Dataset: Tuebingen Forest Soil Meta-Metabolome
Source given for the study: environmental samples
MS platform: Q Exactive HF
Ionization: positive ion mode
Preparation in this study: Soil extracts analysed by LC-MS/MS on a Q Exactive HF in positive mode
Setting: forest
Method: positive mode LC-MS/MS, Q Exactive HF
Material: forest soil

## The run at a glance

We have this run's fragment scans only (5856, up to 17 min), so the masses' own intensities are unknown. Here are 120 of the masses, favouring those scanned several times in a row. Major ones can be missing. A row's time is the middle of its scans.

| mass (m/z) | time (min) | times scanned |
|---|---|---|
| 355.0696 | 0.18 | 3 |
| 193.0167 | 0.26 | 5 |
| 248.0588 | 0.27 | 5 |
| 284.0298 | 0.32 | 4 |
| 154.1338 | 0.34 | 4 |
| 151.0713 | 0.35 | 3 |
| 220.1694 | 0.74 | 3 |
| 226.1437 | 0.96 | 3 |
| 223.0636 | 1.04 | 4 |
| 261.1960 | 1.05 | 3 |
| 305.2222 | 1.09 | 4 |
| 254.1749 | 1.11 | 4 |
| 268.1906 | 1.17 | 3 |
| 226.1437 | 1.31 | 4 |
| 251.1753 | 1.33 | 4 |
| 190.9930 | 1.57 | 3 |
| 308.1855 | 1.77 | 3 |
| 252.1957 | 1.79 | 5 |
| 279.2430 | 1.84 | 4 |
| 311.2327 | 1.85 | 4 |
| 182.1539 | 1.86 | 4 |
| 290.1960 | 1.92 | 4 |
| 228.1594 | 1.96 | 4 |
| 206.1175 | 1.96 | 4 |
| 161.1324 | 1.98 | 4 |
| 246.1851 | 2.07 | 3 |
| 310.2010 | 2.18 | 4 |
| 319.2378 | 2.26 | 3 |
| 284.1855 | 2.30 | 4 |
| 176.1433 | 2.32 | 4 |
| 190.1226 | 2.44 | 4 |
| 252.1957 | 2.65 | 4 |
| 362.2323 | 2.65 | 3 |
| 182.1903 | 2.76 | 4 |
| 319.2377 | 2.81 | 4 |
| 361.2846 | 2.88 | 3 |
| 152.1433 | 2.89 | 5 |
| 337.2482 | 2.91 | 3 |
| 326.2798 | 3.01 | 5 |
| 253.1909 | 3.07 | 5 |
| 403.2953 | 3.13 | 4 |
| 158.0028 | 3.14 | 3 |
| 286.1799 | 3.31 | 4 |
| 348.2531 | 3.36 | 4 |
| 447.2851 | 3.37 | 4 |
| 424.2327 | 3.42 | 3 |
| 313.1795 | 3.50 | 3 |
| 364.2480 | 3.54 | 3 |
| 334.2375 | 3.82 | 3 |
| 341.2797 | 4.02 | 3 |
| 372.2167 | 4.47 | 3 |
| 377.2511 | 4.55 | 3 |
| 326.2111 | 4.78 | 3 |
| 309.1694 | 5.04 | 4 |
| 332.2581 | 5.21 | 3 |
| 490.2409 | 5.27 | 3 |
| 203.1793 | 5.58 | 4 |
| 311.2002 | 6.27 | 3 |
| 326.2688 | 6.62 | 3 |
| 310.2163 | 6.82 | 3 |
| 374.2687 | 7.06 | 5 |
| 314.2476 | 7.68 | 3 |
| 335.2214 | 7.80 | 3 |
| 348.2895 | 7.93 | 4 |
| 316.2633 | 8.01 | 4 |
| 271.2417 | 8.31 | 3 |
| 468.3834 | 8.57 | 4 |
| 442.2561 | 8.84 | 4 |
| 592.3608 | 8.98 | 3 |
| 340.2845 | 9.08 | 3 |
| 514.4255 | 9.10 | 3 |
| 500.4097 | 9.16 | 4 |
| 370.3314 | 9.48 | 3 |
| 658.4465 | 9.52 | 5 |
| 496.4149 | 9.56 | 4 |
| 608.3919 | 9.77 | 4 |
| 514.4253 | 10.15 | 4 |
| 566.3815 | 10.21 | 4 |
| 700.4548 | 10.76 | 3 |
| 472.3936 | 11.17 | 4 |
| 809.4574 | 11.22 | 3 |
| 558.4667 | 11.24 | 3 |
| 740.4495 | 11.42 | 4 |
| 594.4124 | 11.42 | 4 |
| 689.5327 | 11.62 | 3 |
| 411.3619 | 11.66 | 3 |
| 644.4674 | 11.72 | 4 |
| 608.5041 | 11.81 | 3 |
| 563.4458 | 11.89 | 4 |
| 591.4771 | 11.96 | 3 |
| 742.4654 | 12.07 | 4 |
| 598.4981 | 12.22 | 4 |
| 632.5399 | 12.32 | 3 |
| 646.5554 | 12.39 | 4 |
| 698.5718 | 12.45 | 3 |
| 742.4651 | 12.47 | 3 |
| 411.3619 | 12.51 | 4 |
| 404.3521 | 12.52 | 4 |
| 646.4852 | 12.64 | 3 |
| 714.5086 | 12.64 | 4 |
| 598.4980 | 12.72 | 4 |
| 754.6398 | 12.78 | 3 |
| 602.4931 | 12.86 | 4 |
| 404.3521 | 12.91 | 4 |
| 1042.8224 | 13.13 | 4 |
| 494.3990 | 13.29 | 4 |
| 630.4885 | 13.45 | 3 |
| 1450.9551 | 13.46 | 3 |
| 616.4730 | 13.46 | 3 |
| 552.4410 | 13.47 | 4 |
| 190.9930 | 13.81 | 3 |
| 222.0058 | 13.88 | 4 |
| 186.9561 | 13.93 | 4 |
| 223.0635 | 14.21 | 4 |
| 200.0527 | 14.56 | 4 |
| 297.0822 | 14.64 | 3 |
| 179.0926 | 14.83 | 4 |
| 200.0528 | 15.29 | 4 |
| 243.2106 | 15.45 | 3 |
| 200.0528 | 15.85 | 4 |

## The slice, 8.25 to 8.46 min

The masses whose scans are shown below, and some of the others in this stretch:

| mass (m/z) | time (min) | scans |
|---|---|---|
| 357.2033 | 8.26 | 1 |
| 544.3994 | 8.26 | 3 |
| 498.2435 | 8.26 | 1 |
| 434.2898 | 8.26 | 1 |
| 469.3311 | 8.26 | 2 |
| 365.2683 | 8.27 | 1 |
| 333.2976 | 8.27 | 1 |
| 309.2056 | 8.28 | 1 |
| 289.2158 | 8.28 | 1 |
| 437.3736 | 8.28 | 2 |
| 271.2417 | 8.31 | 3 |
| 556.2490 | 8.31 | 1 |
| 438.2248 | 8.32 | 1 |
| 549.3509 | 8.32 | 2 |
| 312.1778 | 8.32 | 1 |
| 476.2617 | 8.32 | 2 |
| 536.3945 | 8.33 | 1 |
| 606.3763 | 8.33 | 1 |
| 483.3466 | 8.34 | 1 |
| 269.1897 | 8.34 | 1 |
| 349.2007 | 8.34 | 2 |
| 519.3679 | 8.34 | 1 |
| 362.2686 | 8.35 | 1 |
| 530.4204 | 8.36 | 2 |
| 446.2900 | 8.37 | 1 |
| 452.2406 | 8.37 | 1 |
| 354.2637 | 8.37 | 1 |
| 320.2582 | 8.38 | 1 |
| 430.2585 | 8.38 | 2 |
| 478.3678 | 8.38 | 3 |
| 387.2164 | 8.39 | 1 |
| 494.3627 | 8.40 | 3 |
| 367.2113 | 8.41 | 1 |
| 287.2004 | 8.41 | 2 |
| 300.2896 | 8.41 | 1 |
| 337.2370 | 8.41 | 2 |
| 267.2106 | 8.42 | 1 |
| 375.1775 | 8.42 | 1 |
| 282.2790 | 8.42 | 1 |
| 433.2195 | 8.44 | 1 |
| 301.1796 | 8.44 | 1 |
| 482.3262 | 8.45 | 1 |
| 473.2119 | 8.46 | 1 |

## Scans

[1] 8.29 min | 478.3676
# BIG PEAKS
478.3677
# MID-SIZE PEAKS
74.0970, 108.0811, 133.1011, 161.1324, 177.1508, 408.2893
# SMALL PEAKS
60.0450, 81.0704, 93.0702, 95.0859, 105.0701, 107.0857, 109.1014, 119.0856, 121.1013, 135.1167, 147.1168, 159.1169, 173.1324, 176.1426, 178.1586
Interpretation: Tentative formulas, best first: C32H48NO2+, score 0.80. Under C32H48NO2+: fragments: 408.2893 C27H38NO2+, 178.1586 C12H20N+, 176.1426 C12H18N+, 119.0856 C9H11+, 109.1014 C8H13+, 108.0811 C7H10N+, 107.0857 C8H11+, 105.0701 C8H9+, 95.0859 C7H11+, 93.0702 C7H9+, 81.0704 C6H9+, 74.0970 C4H12N+, 60.0450 C2H6NO+. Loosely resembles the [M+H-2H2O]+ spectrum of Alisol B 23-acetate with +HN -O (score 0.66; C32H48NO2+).

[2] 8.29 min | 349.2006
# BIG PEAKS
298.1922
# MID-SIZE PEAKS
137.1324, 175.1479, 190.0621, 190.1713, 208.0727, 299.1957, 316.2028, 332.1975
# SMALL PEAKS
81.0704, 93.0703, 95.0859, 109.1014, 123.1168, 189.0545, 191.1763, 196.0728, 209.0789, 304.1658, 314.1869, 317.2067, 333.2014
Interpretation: Likely formula C20H28O5 ([M+H]+, ion C20H29O5+).

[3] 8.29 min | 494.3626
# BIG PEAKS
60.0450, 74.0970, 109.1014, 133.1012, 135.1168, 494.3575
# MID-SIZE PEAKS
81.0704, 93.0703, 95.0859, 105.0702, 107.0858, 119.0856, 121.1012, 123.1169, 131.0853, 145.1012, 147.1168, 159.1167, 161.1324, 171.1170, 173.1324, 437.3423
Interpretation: Fragments with one fitting formula: 119.0856 C9H11+, 109.1014 C8H13+, 107.0858 C8H11+, 105.0702 C8H9+, 95.0859 C7H11+, 93.0703 C7H9+, 81.0704 C6H9+, 74.0970 C4H12N+.

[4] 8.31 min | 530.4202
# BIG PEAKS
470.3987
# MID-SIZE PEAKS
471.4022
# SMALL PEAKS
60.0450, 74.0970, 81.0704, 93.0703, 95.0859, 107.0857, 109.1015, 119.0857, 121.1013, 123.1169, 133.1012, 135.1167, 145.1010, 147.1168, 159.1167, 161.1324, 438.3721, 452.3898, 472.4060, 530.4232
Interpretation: Composition C33H56NO4+; not identified further.
Peaks:
- 81.0704: C6H9+
- 93.0703: C7H9+
- 95.0859: C7H11+
- 107.0857: C8H11+
- 109.1015: C8H13+
- 119.0857: C9H11+
- 452.3898: C31H50NO+
- 470.3987: C31H52NO2+
- 530.4232: C33H56NO4+ (precursor)

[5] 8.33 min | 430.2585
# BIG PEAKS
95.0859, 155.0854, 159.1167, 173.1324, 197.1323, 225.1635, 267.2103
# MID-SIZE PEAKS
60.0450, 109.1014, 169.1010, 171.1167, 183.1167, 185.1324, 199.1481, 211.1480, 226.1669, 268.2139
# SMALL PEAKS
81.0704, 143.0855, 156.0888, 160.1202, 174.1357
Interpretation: Best ion formula, uncertain: C25H36NO5+.
Peaks:
- 60.0450: C2H6NO+
- 81.0704: C6H9+
- 95.0859: C7H11+
- 109.1014: C8H13+
- 143.0855: C11H11+
- 155.0854: C12H11+
- 169.1010: C13H13+
- 183.1167: C14H15+
- 197.1323: C15H17+
- 199.1481: C15H19+
- 211.1480: C16H19+
- 225.1635: C17H21+
- 267.2103: C20H27+

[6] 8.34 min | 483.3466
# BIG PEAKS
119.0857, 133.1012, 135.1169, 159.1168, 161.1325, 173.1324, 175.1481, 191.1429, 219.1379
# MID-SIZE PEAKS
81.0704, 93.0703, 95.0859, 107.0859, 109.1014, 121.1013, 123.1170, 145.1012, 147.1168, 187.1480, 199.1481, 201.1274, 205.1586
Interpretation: Composition C31H47O4+; not identified further.
Peaks:
- 81.0704: C6H9+
- 93.0703: C7H9+
- 95.0859: C7H11+
- 107.0859: C8H11+
- 109.1014: C8H13+
- 119.0857: C9H11+
- 175.1481: C13H19+
- 187.1480: C14H19+
- 191.1429: C13H19O+
- 199.1481: C15H19+
- 201.1274: C14H17O+
- 205.1586: C14H21O+
- 219.1379: C14H19O2+

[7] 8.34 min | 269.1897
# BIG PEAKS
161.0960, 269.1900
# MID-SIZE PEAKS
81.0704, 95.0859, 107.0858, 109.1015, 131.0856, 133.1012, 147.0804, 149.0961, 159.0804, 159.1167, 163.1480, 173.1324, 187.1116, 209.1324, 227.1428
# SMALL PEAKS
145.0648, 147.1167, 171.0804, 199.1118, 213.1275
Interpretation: Composition C19H25O+; not identified further. Possibly formed in the source.
Peaks:
- 81.0704: C6H9+
- 95.0859: C7H11+
- 107.0858: C8H11+
- 109.1015: C8H13+
- 145.0648: C10H9O+
- 147.0804: C10H11O+
- 149.0961: C10H13O+
- 159.0804: C11H11O+
- 161.0960: C11H13O+
- 163.1480: C12H19+
- 171.0804: C12H11O+
- 187.1116: C13H15O+
- 199.1118: C14H15O+
- 209.1324: C16H17+
- 213.1275: C15H17O+
- 227.1428: C16H19O+
- 269.1900: C19H25O+ (precursor)

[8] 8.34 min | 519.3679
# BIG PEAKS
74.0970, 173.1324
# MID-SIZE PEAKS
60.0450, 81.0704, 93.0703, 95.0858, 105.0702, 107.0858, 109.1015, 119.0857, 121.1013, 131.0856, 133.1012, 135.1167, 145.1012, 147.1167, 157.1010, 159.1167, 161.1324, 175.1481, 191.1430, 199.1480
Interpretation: Likely formula C31H50O6 ([M+H]+, ion C31H51O6+).
Peaks:
- 81.0704: C6H9+
- 93.0703: C7H9+
- 95.0858: C7H11+
- 105.0702: C8H9+
- 107.0858: C8H11+
- 109.1015: C8H13+
- 119.0857: C9H11+
- 175.1481: C13H19+
- 191.1430: C13H19O+
- 199.1480: C15H19+

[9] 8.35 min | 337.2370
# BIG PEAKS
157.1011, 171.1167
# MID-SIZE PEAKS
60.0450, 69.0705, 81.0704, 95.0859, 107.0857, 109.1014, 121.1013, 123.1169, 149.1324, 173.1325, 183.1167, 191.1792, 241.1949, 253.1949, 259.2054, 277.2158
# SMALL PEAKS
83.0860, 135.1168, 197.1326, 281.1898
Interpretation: Composition C20H33O4+; not identified further.
Peaks:
- 69.0705: C5H9+
- 81.0704: C6H9+
- 83.0860: C6H11+
- 95.0859: C7H11+
- 107.0857: C8H11+
- 109.1014: C8H13+
- 183.1167: C14H15+
- 191.1792: C14H23+
- 241.1949: C18H25+
- 253.1949: C19H25+
- 259.2054: C18H27O+
- 277.2158: C18H29O2+

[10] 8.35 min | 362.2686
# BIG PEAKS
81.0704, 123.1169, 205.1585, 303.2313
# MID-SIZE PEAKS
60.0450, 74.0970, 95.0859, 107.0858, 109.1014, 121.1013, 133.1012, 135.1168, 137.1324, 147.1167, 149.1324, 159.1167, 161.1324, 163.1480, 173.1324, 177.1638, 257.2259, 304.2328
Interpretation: Likely formula C22H35NO3 ([M+H]+, ion C22H36NO3+).
Peaks:
- 60.0450: C2H6NO+
- 74.0970: C4H12N+
- 81.0704: C6H9+
- 95.0859: C7H11+
- 107.0858: C8H11+
- 109.1014: C8H13+
- 137.1324: C10H17+
- 163.1480: C12H19+
- 177.1638: C13H21+
- 205.1585: C14H21O+
- 257.2259: C19H29+
- 303.2313: C20H31O2+

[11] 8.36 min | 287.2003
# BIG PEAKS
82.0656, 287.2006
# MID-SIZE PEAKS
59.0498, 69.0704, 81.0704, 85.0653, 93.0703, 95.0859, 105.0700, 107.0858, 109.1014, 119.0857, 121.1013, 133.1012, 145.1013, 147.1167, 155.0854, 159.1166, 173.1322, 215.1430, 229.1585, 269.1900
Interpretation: Composition C19H27O2+; not identified further.
Peaks:
- 59.0498: C3H7O+
- 69.0704: C5H9+
- 81.0704: C6H9+
- 85.0653: C5H9O+
- 93.0703: C7H9+
- 95.0859: C7H11+
- 105.0700: C8H9+
- 107.0858: C8H11+
- 109.1014: C8H13+
- 119.0857: C9H11+
- 155.0854: C12H11+
- 215.1430: C15H19O+
- 229.1585: C16H21O+
- 269.1900: C19H25O+
- 287.2006: C19H27O2+ (precursor)

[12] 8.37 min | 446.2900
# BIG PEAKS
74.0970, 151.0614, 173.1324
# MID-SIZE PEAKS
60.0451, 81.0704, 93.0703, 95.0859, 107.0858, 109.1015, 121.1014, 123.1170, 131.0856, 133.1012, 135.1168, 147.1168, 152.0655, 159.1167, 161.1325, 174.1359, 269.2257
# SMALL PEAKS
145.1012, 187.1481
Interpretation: Composition C26H40NO5+; not identified further.
Peaks:
- 60.0451: C2H6NO+
- 74.0970: C4H12N+
- 81.0704: C6H9+
- 93.0703: C7H9+
- 95.0859: C7H11+
- 107.0858: C8H11+
- 109.1015: C8H13+
- 187.1481: C14H19+
- 269.2257: C20H29+

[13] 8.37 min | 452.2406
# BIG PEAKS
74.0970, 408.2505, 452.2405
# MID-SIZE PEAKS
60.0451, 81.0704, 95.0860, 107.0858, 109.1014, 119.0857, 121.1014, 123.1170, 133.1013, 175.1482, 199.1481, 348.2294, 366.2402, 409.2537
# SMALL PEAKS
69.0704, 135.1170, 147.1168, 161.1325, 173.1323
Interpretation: Best ion formula, uncertain: C25H35NNaO5+. Another ion of the same compound would help confirm this.
Peaks:
- 60.0451: C2H6NO+
- 69.0704: C5H9+
- 74.0970: C4H12N+
- 81.0704: C6H9+
- 95.0860: C7H11+
- 107.0858: C8H11+
- 109.1014: C8H13+
- 119.0857: C9H11+
- 175.1482: C13H19+
- 199.1481: C15H19+
- 348.2294: C22H31NNaO+
- 366.2402: C22H33NNaO2+
- 408.2505: C24H35NNaO3+
- 452.2405: C25H35NNaO5+ (precursor)

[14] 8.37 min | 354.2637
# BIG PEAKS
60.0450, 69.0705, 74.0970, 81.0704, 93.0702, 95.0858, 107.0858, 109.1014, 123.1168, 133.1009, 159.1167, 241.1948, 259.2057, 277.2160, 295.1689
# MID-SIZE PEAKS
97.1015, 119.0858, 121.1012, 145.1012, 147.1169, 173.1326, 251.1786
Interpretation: Composition C20H36NO4+; not identified further.
Peaks:
- 69.0705: C5H9+
- 81.0704: C6H9+
- 93.0702: C7H9+
- 95.0858: C7H11+
- 97.1015: C7H13+
- 107.0858: C8H11+
- 109.1014: C8H13+
- 119.0858: C9H11+
- 241.1948: C18H25+
- 259.2057: C18H27O+
- 277.2160: C18H29O2+

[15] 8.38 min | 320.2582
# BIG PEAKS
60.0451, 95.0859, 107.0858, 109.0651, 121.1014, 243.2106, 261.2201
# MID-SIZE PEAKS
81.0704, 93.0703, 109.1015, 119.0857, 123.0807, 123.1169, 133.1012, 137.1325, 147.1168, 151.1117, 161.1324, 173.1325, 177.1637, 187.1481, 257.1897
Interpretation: Composition C20H34NO2+; not identified further.
Peaks:
- 60.0451: C2H6NO+
- 81.0704: C6H9+
- 93.0703: C7H9+
- 95.0859: C7H11+
- 107.0858: C8H11+
- 109.0651: C7H9O+
- 109.1015: C8H13+
- 119.0857: C9H11+
- 123.0807: C8H11O+
- 137.1325: C10H17+
- 151.1117: C10H15O+
- 177.1637: C13H21+
- 187.1481: C14H19+
- 243.2106: C18H27+
- 257.1897: C18H25O+

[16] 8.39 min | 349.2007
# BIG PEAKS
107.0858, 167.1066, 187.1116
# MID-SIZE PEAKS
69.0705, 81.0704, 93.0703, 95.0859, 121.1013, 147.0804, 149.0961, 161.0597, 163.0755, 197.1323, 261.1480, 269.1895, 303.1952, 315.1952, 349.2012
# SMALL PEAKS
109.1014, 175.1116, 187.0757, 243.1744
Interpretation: Likely formula C20H28O5 ([M+H]+, ion C20H29O5+).
Peaks:
- 69.0705: C5H9+
- 81.0704: C6H9+
- 93.0703: C7H9+
- 95.0859: C7H11+
- 107.0858: C8H11+
- 109.1014: C8H13+
- 147.0804: C10H11O+
- 149.0961: C10H13O+
- 161.0597: C10H9O2+
- 163.0755: C10H11O2+
- 167.1066: C10H15O2+
- 175.1116: C12H15O+
- 187.0757: C12H11O2+
- 187.1116: C13H15O+
- 197.1323: C15H17+
- 243.1744: C17H23O+
- 261.1480: C16H21O3+
- 269.1895: C19H25O+
- 303.1952: C19H27O3+
- 349.2012: C20H29O5+ (precursor)

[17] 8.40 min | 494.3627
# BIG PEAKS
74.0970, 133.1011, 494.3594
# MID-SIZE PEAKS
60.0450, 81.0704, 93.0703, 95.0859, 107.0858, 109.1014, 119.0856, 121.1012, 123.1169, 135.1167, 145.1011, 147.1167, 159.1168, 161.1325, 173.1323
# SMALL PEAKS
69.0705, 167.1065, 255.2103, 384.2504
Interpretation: Tentative formulas, best first: C32H48NO3+, score 0.87. Under C32H48NO3+: assigned ions: 255.2103 C19H27+, 167.1065 C10H15O2+, 119.0856 C9H11+, 109.1014 C8H13+, 107.0858 C8H11+, 95.0859 C7H11+, 93.0703 C7H9+, 81.0704 C6H9+, 74.0970 C4H12N+, 69.0705 C5H9+, 60.0450 C2H6NO+.

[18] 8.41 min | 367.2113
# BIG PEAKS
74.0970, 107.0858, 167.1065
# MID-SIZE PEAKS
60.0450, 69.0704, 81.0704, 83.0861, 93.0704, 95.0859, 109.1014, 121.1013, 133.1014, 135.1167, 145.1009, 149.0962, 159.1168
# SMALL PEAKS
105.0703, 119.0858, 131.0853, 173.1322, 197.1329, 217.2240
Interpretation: Likely formula C20H30O6 ([M+H]+, ion C20H31O6+).
Peaks:
- 69.0704: C5H9+
- 81.0704: C6H9+
- 83.0861: C6H11+
- 93.0704: C7H9+
- 95.0859: C7H11+
- 105.0703: C8H9+
- 107.0858: C8H11+
- 109.1014: C8H13+
- 119.0858: C9H11+
- 149.0962: C10H13O+
- 167.1065: C10H15O2+
- 197.1329: C15H17+

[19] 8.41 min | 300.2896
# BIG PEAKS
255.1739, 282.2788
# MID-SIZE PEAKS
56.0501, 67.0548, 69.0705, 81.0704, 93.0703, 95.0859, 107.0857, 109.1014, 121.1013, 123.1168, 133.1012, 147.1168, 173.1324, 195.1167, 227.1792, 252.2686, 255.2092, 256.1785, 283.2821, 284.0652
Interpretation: Composition C18H38NO2+; not identified further.
Peaks:
- 56.0501: C3H6N+
- 67.0548: C5H7+
- 69.0705: C5H9+
- 81.0704: C6H9+
- 93.0703: C7H9+
- 95.0859: C7H11+
- 107.0857: C8H11+
- 109.1014: C8H13+
- 252.2686: C17H34N+
- 282.2788: C18H36NO+

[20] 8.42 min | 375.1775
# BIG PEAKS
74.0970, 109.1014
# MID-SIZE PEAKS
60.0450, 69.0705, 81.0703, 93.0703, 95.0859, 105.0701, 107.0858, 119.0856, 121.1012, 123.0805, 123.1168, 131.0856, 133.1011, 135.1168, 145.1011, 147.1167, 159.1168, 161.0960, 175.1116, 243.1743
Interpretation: Best ion formula, uncertain: C19H28NaO6+. Another ion of the same compound would help confirm this.
Peaks:
- 69.0705: C5H9+
- 81.0703: C6H9+
- 93.0703: C7H9+
- 95.0859: C7H11+
- 105.0701: C8H9+
- 107.0858: C8H11+
- 109.1014: C8H13+
- 119.0856: C9H11+
- 123.0805: C8H11O+
- 161.0960: C11H13O+
- 175.1116: C12H15O+
- 243.1743: C17H23O+

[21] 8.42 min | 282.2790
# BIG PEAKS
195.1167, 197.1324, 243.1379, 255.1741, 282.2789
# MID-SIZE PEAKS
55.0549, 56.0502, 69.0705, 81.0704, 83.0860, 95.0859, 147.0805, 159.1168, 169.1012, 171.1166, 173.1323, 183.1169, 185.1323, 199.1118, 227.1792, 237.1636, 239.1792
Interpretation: Best ion formula, uncertain: C18H36NO+. Some main peaks are unassigned, so the spectrum may be mixed.

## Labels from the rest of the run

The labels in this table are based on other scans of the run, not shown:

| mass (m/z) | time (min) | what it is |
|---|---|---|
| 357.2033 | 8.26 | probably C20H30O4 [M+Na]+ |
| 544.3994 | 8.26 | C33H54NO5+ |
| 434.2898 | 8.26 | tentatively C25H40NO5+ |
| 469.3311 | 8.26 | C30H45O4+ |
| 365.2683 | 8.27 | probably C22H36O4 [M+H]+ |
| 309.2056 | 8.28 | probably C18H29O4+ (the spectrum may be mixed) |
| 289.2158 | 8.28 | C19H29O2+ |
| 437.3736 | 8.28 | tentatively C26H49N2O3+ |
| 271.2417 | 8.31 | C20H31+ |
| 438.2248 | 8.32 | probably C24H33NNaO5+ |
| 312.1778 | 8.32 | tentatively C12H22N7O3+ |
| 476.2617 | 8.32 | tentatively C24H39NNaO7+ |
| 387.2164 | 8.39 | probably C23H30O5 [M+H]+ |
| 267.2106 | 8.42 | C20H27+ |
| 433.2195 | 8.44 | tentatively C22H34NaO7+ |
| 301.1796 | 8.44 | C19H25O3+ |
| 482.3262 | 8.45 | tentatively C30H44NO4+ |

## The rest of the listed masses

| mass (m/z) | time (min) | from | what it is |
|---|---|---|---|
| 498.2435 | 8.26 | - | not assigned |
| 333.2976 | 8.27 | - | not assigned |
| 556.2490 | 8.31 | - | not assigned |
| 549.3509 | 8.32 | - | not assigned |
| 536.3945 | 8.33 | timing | probably [M+NH4]+ of the molecule that gives 519.3679 (C31H50O6) |
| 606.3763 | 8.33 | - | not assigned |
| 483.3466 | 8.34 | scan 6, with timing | probably [M+H-2H2O]+ of the molecule that gives 519.3679 (C31H50O6) |
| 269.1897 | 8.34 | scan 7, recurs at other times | C19H25O+ (perhaps background, or a peak's tail) |
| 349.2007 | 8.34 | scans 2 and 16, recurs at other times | probably C20H28O5 [M+H]+ (perhaps background, or a peak's tail) |
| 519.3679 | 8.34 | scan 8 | probably C31H50O6 [M+H]+ |
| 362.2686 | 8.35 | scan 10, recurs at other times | probably C22H35NO3 [M+H]+ (perhaps background, or a peak's tail) |
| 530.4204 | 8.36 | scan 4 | C33H56NO4+ |
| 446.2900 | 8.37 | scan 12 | C26H40NO5+ |
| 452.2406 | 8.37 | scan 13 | tentatively C25H35NNaO5+ |
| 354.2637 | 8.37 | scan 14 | C20H36NO4+ |
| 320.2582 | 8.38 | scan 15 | C20H34NO2+ |
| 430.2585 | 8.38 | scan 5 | tentatively C25H36NO5+ |
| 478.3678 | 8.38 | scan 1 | not assigned |
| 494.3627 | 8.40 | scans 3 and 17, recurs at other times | not assigned (perhaps background, or a peak's tail) |
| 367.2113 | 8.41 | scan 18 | probably C20H30O6 [M+H]+ |
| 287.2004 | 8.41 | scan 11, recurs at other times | C19H27O2+ (perhaps background, or a peak's tail) |
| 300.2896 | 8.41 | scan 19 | C18H38NO2+ |
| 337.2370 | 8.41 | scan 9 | C20H33O4+ |
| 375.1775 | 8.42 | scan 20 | tentatively C19H28NaO6+ |
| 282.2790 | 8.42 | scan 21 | tentatively C18H36NO+ (the spectrum may be mixed) |
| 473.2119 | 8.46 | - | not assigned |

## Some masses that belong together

- At 8.34 min, 3 masses probably come from one molecule, C31H50O6: 519.3679 [M+H]+, 536.3945 [M+NH4]+ and 483.3466 [M+H-2H2O]+.